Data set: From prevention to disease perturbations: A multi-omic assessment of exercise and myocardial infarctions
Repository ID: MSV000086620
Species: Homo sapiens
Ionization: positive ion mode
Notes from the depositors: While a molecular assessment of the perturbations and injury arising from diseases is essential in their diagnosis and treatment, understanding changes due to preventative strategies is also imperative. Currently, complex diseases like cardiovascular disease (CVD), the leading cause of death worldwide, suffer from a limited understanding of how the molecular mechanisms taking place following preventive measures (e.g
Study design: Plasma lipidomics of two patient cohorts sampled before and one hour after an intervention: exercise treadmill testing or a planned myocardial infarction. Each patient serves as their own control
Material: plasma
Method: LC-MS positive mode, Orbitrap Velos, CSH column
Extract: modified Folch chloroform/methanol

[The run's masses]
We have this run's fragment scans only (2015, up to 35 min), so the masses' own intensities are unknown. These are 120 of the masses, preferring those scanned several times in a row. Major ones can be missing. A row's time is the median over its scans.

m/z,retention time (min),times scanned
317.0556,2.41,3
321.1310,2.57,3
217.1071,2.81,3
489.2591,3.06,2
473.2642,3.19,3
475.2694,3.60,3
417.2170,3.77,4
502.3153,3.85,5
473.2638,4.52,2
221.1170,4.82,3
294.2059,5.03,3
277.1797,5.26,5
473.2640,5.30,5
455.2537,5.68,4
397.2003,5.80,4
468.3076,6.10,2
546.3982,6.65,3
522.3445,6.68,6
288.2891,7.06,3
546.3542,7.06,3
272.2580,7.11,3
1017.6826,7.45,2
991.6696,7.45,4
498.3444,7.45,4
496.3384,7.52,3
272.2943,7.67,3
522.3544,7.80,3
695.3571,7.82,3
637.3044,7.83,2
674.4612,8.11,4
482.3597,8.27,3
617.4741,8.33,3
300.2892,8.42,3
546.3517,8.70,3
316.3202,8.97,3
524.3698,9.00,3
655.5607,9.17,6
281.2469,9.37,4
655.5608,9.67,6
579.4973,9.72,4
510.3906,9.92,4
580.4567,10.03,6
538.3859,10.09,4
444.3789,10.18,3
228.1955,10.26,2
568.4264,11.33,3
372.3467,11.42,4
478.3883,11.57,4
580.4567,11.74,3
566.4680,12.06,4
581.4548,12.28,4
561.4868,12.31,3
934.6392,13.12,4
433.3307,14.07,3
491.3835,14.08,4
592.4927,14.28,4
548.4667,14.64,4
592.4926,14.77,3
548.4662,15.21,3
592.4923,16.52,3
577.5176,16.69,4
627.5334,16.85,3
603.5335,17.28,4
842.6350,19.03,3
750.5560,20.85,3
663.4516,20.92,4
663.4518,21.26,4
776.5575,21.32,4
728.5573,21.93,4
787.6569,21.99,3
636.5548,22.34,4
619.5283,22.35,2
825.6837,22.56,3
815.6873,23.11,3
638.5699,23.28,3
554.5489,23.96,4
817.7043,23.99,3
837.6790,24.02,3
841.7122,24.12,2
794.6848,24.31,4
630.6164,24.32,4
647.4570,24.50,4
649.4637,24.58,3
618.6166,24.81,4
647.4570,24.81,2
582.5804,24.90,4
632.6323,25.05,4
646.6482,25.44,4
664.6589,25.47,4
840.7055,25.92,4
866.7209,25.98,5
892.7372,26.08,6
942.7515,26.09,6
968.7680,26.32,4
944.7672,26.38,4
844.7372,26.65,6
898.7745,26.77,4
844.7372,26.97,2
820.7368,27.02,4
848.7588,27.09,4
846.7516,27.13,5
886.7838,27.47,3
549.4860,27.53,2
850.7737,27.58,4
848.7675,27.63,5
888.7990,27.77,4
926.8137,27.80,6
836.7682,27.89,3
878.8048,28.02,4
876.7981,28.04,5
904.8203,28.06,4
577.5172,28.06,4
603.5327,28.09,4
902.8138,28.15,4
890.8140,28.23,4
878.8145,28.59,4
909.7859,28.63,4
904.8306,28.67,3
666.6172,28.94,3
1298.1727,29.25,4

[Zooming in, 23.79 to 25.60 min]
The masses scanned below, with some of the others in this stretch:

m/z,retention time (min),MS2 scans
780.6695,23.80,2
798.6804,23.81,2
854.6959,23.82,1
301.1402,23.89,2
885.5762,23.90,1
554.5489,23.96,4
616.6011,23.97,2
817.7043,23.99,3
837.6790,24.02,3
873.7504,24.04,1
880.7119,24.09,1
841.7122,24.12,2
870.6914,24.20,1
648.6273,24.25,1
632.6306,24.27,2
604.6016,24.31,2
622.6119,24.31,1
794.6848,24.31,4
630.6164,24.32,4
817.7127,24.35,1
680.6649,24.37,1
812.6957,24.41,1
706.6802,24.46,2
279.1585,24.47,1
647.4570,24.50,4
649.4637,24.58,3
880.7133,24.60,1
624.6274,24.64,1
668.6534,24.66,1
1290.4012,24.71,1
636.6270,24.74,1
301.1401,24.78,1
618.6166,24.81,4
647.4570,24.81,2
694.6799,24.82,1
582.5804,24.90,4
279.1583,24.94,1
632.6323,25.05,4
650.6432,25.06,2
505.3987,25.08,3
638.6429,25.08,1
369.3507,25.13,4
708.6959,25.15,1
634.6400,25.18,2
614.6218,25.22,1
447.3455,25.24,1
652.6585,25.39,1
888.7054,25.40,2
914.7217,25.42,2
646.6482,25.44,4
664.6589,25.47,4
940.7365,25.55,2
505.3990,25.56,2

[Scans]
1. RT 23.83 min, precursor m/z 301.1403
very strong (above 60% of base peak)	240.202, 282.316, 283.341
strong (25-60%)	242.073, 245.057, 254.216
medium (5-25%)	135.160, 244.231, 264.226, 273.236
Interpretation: Ion formula probably C16H22NaO4+. This scan alone may not settle the call.

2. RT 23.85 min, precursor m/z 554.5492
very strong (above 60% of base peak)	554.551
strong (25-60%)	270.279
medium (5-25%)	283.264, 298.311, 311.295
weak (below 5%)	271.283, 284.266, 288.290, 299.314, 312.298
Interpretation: Ion formula probably C35H72NO3+. This scan alone may not settle the call.
Fragment ions: m/z 270.279 C17H36NO+; m/z 283.264 C18H35O2+; m/z 288.290 C17H38NO2+; m/z 298.311 C19H40NO+; m/z 311.295 C20H39O2+; m/z 554.551 precursor

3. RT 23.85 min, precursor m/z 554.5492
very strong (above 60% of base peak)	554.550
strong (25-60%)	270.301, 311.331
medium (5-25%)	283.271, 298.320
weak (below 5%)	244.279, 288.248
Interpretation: Ion formula probably C35H72NO3+. This scan alone may not settle the call.

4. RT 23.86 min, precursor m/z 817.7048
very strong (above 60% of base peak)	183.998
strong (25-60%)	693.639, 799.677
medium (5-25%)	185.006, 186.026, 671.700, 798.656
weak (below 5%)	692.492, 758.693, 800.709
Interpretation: Ion formula probably C47H96N2O6P+. The selected precursor is its M+2 isotope peak.

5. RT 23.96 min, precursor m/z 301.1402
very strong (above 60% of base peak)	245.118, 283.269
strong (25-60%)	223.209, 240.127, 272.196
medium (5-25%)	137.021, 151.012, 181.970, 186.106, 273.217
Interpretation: Ion formula probably C16H22NaO4+. This scan alone may not settle the call.

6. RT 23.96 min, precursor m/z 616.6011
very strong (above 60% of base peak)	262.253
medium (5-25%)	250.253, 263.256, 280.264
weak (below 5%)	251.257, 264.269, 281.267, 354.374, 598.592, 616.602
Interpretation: Composition C41H78NO2+; not identified further.
Fragment ions: m/z 250.253 C17H32N+; m/z 262.253 C18H32N+; m/z 280.264 C18H34NO+; m/z 616.602 precursor

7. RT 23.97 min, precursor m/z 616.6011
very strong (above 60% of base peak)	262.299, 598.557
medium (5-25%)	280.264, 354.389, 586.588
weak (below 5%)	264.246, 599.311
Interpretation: Composition C41H78NO2+; not identified further. This scan alone may not settle the call. Some main peaks are unassigned, so the spectrum may be mixed.

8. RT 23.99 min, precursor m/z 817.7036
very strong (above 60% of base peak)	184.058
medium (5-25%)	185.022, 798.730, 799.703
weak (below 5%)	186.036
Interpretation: Ion formula probably C47H96N2O6P+. The selected precursor is its M+2 isotope peak.

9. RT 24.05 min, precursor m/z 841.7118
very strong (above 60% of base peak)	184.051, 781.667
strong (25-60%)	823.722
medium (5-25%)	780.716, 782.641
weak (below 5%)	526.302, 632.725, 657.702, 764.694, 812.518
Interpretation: Likely the lipid SM 44:2;O2 (C49H97N2O6P, [M+H]+). This scan alone may not settle the call.
Fragment ions: m/z 184.051 C12H8O2+•; m/z 782.641 C46H89NO6P+

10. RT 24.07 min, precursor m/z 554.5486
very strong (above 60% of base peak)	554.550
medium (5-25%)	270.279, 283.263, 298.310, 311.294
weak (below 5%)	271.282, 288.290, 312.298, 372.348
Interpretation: Ion formula probably C35H72NO3+. This scan alone may not settle the call.
Fragment ions: m/z 270.279 C17H36NO+; m/z 283.263 C18H35O2+; m/z 298.310 C19H40NO+; m/z 311.294 C20H39O2+; m/z 554.550 precursor

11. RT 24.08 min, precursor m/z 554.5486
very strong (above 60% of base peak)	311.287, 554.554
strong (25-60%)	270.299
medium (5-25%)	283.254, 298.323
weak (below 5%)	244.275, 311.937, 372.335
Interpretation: Ion formula probably C35H72NO3+. This scan alone may not settle the call. Some main peaks are unassigned, so the spectrum may be mixed.

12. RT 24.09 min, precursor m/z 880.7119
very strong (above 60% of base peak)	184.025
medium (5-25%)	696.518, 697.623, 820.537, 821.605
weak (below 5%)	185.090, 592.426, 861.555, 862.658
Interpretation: Ion formula probably C52H99NO7P+.

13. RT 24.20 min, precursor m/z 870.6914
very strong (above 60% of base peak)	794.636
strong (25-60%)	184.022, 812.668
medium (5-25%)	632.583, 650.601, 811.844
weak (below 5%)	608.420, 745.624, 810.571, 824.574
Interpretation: Composition C50H97NO8P+; not identified further. This scan alone may not settle the call.

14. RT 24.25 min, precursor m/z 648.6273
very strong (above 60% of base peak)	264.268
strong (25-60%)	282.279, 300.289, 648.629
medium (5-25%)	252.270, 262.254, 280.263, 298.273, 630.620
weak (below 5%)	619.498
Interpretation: Level 3: Cer 18:1;O2/24:1 | C42H81NO3 | [M+H]+. Double-bond positions are not determined.
Fragment ions: m/z 262.254 C18H32N+; m/z 264.268 C18H34N+; m/z 280.263 C18H34NO+; m/z 282.279 C18H36NO+; m/z 298.273 C18H36NO2+; m/z 300.289 C18H38NO2+; m/z 630.620 C42H80NO2+; m/z 648.629 precursor

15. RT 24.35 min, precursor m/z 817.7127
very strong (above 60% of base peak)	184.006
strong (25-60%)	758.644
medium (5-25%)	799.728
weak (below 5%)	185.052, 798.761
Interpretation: Ion formula probably C47H98N2O6P+. This scan alone may not settle the call.

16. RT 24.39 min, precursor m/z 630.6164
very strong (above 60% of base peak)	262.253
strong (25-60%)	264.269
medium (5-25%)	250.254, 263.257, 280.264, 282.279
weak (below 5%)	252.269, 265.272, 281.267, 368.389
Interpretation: Appears at about the same time as scan 14, and the two masses fit one molecule, C42H81NO3, as [M+H]+ there and [M+H-H2O]+ here. A weak lead: Cer 42:2;O2, C42H81NO3, [M+H-H2O]+.
Fragment ions: m/z 250.254 C17H32N+; m/z 262.253 C18H32N+; m/z 264.269 C18H34N+; m/z 280.264 C18H34NO+; m/z 282.279 C18H36NO+

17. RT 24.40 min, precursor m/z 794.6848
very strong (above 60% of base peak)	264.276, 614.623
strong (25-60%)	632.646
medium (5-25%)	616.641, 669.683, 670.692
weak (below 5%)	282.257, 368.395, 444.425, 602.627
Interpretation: Likely the lipid HexCer 42:1;O2 (C48H93NO8, [M+H-H2O]+).
Fragment ions: m/z 614.623 C42H80NO+

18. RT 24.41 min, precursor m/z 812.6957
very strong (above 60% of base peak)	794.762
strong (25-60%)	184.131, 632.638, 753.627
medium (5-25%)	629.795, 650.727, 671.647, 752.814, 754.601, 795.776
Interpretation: Ion formula probably C48H94NO8+.

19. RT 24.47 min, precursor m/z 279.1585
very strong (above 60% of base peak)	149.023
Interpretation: Likely formula C16H22O4 ([M+H]+, ion C16H23O4+). This scan alone may not settle the call.
Structure candidates for C16H22O4 [M+H]+, most likely first: Dibutyl phthalate, CCCCOC(=O)c1ccccc1C(=O)OCCCC 25%; Diisobutyl phthalate, CC(C)COC(=O)c1ccccc1C(=O)OCC(C)C 7%; Octyl hydrogen phthalate, CCCCCCCCOC(=O)c1ccccc1C(=O)O 5%; not listed 63%
Fragment ions: m/z 149.023 C8H5O3+

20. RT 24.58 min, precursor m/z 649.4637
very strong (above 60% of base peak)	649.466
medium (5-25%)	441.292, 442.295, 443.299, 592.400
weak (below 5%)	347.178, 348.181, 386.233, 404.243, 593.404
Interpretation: Ion formula probably C42H64O3P+. The selected precursor is its M+2 isotope peak.

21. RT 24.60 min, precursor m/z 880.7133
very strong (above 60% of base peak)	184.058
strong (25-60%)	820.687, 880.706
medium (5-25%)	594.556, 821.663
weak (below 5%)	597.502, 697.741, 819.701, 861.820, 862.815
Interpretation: Ion formula probably C52H99NO7P+. This scan alone may not settle the call.

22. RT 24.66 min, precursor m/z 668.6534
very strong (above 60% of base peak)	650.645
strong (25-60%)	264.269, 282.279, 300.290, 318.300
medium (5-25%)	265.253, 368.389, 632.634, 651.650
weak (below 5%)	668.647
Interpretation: Likely the lipid Cer 42:0;O3 (C42H85NO4, [M+H]+).
Fragment ions: m/z 264.269 C18H34N+; m/z 265.253 C18H33O+; m/z 282.279 C18H36NO+; m/z 300.290 C18H38NO2+; m/z 318.300 C18H40NO3+; m/z 368.389 C24H50NO+; m/z 632.634 C42H82NO2+; m/z 650.645 C42H84NO3+; m/z 668.647 precursor

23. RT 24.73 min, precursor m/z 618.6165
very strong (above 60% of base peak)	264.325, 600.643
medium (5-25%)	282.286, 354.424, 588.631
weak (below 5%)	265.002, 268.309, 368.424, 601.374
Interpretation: Ion formula probably C41H80NO2+. This scan alone may not settle the call. Some main peaks are unassigned, so the spectrum may be mixed.

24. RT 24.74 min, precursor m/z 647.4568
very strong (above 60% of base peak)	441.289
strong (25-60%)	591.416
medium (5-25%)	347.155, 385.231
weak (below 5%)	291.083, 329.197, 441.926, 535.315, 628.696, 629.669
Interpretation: Composition C42H64O3P+; not identified further. This scan alone may not settle the call.

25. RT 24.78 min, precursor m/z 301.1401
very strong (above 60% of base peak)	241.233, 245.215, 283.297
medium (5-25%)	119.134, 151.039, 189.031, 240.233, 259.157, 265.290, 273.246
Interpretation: Ion formula probably C16H22NaO4+. This scan alone may not settle the call.

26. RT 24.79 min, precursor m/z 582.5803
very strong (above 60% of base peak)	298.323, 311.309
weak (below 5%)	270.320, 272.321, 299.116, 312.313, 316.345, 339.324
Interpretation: Composition C37H76NO3+; not identified further. This scan alone may not settle the call.

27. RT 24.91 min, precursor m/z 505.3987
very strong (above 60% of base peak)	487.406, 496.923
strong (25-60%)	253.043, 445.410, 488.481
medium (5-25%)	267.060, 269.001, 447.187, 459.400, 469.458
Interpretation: Ion formula probably C30H53N2O4+. This scan alone may not settle the call. Some main peaks are unassigned, so the spectrum may be mixed.

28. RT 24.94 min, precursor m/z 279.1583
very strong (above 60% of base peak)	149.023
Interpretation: Likely formula C16H22O4 ([M+H]+, ion C16H23O4+). This scan alone may not settle the call.
Structure candidates for C16H22O4 [M+H]+, most likely first: Dibutyl phthalate, CCCCOC(=O)c1ccccc1C(=O)OCCCC 25%; Diisobutyl phthalate, CC(C)COC(=O)c1ccccc1C(=O)OCC(C)C 6%; Octyl hydrogen phthalate, CCCCCCCCOC(=O)c1ccccc1C(=O)O 5%; not listed 64%
Fragment ions: m/z 149.023 C8H5O3+

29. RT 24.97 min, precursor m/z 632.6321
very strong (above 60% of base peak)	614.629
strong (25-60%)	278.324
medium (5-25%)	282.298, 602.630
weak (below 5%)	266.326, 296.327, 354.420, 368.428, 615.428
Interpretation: Ion formula probably C42H82NO2+.

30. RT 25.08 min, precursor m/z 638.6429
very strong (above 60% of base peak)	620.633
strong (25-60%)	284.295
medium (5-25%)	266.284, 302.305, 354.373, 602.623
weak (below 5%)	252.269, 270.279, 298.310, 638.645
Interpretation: Likely the lipid Cer 41:0;O2 (C41H83NO3, [M+H]+).
Fragment ions: m/z 266.284 C18H36N+; m/z 284.295 C18H38NO+; m/z 302.305 C18H40NO2+; m/z 354.373 C23H48NO+; m/z 602.623 C41H80NO+; m/z 620.633 C41H82NO2+; m/z 638.645 precursor

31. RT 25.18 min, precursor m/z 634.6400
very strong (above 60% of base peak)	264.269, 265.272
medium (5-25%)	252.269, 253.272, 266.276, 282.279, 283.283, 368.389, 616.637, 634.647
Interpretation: Reads as inorganic or metal-containing ion. This scan alone may not settle the call.

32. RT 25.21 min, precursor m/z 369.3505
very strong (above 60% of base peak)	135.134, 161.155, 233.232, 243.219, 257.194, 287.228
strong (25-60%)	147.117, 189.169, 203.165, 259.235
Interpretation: Ion formula probably C27H45+. This scan alone may not settle the call. Some main peaks are unassigned, so the spectrum may be mixed.

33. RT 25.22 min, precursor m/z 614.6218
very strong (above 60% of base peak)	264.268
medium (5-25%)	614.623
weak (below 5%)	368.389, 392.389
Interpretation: A weak lead: Cer 42:1;O2, C42H83NO3, [M+H-2H2O]+.
Fragment ions: m/z 264.268 C18H34N+; m/z 614.623 precursor

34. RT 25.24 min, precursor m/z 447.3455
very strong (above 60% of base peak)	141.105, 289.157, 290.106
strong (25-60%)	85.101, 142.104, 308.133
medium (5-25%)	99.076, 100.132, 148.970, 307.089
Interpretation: Ion formula probably C28H47O4+. This scan alone may not settle the call. Some main peaks are unassigned, so the spectrum may be mixed.

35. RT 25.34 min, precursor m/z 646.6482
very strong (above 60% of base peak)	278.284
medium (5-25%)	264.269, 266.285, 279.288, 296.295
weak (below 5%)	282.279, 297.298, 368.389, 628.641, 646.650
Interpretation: Composition C43H84NO2+; not identified further. Class: Sphingolipids.
Fragment ions: m/z 264.269 C18H34N+; m/z 266.285 C18H36N+; m/z 278.284 C19H36N+; m/z 296.295 C19H38NO+; m/z 646.650 precursor

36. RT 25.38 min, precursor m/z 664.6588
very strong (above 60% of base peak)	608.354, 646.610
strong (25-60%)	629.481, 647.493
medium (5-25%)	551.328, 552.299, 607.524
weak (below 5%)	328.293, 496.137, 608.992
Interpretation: Ion formula probably C43H86NO3+. This scan alone may not settle the call. Some main peaks are unassigned, so the spectrum may be mixed.

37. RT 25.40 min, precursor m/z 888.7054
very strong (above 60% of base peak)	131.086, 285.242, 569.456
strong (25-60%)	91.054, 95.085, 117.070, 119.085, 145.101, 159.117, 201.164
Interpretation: triacylglycerol; TG 54:10; C57H90O6; [M+NH4]+.
Fragment ions: m/z 91.054 C7H7+; m/z 95.085 C7H11+; m/z 117.070 C9H9+; m/z 119.085 C9H11+; m/z 131.086 C10H11+; m/z 145.101 C11H13+; m/z 159.117 C12H15+; m/z 201.164 C15H21+; m/z 285.242 C17H33O3+; m/z 569.456 C37H61O4+

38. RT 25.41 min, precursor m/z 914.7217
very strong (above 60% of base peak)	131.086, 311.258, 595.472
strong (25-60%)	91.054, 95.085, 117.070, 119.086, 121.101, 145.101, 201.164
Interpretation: [M+NH4]+ of TG 56:11, C59H92O6 (rule-based lipid annotation). Only the total of carbons and double bonds is known.
Fragment ions: m/z 91.054 C7H7+; m/z 95.085 C7H11+; m/z 117.070 C9H9+; m/z 119.086 C9H11+; m/z 121.101 C9H13+; m/z 131.086 C10H11+; m/z 145.101 C11H13+; m/z 201.164 C15H21+; m/z 311.258 C19H35O3+; m/z 595.472 C39H63O4+

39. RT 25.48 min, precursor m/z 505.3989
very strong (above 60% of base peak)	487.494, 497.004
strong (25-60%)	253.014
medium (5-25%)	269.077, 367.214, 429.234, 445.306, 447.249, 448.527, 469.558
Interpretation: Ion formula probably C30H53N2O4+. This scan alone may not settle the call. Some main peaks are unassigned, so the spectrum may be mixed.

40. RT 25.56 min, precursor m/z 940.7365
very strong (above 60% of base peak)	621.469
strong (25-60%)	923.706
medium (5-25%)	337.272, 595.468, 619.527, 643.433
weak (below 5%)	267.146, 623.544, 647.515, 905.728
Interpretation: Ion formula probably C61H98NO6+. This scan alone may not settle the call.

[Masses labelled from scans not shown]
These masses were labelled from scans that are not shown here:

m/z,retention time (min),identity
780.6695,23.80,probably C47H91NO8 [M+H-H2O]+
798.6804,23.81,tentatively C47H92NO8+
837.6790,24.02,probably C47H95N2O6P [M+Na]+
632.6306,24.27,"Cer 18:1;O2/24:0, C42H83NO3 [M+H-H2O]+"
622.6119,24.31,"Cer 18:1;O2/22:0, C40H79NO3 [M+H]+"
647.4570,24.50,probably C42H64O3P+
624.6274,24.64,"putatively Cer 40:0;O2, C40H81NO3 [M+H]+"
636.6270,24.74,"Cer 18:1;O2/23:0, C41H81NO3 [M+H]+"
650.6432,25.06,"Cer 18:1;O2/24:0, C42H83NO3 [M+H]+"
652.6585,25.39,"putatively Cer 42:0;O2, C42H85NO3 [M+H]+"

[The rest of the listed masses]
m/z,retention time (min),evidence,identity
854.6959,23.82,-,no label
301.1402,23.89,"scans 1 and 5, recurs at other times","tentatively C16H22NaO4+ (perhaps background, or a peak's tail)"
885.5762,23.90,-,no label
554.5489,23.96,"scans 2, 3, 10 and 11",tentatively C35H72NO3+
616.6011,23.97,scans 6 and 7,C41H78NO2+
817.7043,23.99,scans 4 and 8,perhaps an isotope peak of C47H96N2O6P+
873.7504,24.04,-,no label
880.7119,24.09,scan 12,tentatively C52H99NO7P+
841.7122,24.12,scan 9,"likely SM 44:2;O2, C49H97N2O6P [M+H]+"
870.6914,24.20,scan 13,probably C50H97NO8P+
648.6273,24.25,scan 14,"Cer 18:1;O2/24:1, C42H81NO3 [M+H]+"
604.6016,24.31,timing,probably [M+H-H2O]+ of the molecule that gives 622.6119 (Cer 18:1;O2/22:0)
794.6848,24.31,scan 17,"likely HexCer 42:1;O2, C48H93NO8 [M+H-H2O]+"
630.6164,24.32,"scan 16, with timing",probably [M+H-H2O]+ of the molecule that gives 648.6273 (Cer 18:1;O2/24:1)
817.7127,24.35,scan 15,tentatively C47H98N2O6P+
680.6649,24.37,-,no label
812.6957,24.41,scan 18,tentatively C48H94NO8+
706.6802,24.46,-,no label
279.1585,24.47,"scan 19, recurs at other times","probably C16H22O4 [M+H]+ (perhaps background, or a peak's tail)"
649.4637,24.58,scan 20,perhaps an isotope peak of C42H64O3P+
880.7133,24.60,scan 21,tentatively C52H99NO7P+
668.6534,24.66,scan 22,"likely Cer 42:0;O3, C42H85NO4 [M+H]+"
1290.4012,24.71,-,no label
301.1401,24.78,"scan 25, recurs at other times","tentatively C16H22NaO4+ (perhaps background, or a peak's tail)"
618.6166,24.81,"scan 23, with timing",probably [M+H-H2O]+ of the molecule that gives 636.6270 (Cer 18:1;O2/23:0)
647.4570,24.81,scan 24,probably C42H64O3P+
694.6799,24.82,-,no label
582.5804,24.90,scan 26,probably C37H76NO3+
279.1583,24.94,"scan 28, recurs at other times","probably C16H22O4 [M+H]+ (perhaps background, or a peak's tail)"
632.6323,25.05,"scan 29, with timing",probably [M+H-H2O]+ of the molecule that gives 650.6432 (Cer 18:1;O2/24:0)
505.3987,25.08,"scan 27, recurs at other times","tentatively C30H53N2O4+ (the spectrum may be mixed) (perhaps background, or a peak's tail)"
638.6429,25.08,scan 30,"likely Cer 41:0;O2, C41H83NO3 [M+H]+"
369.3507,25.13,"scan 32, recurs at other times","tentatively C27H45+ (the spectrum may be mixed) (perhaps background, or a peak's tail)"
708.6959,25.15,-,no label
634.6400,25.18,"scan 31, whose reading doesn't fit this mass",no label
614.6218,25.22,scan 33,"tentatively Cer 42:1;O2, C42H83NO3 [M+H-2H2O]+"
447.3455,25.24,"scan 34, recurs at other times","tentatively C28H47O4+ (the spectrum may be mixed) (perhaps background, or a peak's tail)"
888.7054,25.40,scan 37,"TG 54:10, C57H90O6 [M+NH4]+"
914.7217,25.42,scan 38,"TG 56:11, C59H92O6 [M+NH4]+"
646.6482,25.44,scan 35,C43H84NO2+
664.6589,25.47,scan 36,tentatively C43H86NO3+ (the spectrum may be mixed)
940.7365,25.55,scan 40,tentatively C61H98NO6+
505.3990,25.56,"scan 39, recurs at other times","tentatively C30H53N2O4+ (the spectrum may be mixed) (perhaps background, or a peak's tail)"

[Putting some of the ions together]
- At 24.25 min, 2 masses probably come from one molecule, Cer 18:1;O2/24:1 (C42H81NO3): 648.6273 [M+H]+ and 630.6164 [M+H-H2O]+.
- At 24.31 min, 2 masses probably come from one molecule, Cer 18:1;O2/22:0 (C40H79NO3): 622.6119 [M+H]+ and 604.6016 [M+H-H2O]+.
- At 24.74 min, 2 masses probably come from one molecule, Cer 18:1;O2/23:0 (C41H81NO3): 636.6270 [M+H]+ and 618.6166 [M+H-H2O]+.
- At 25.06 min, 2 masses probably come from one molecule, Cer 18:1;O2/24:0 (C42H83NO3): 650.6432 [M+H]+ and 632.6323 [M+H-H2O]+.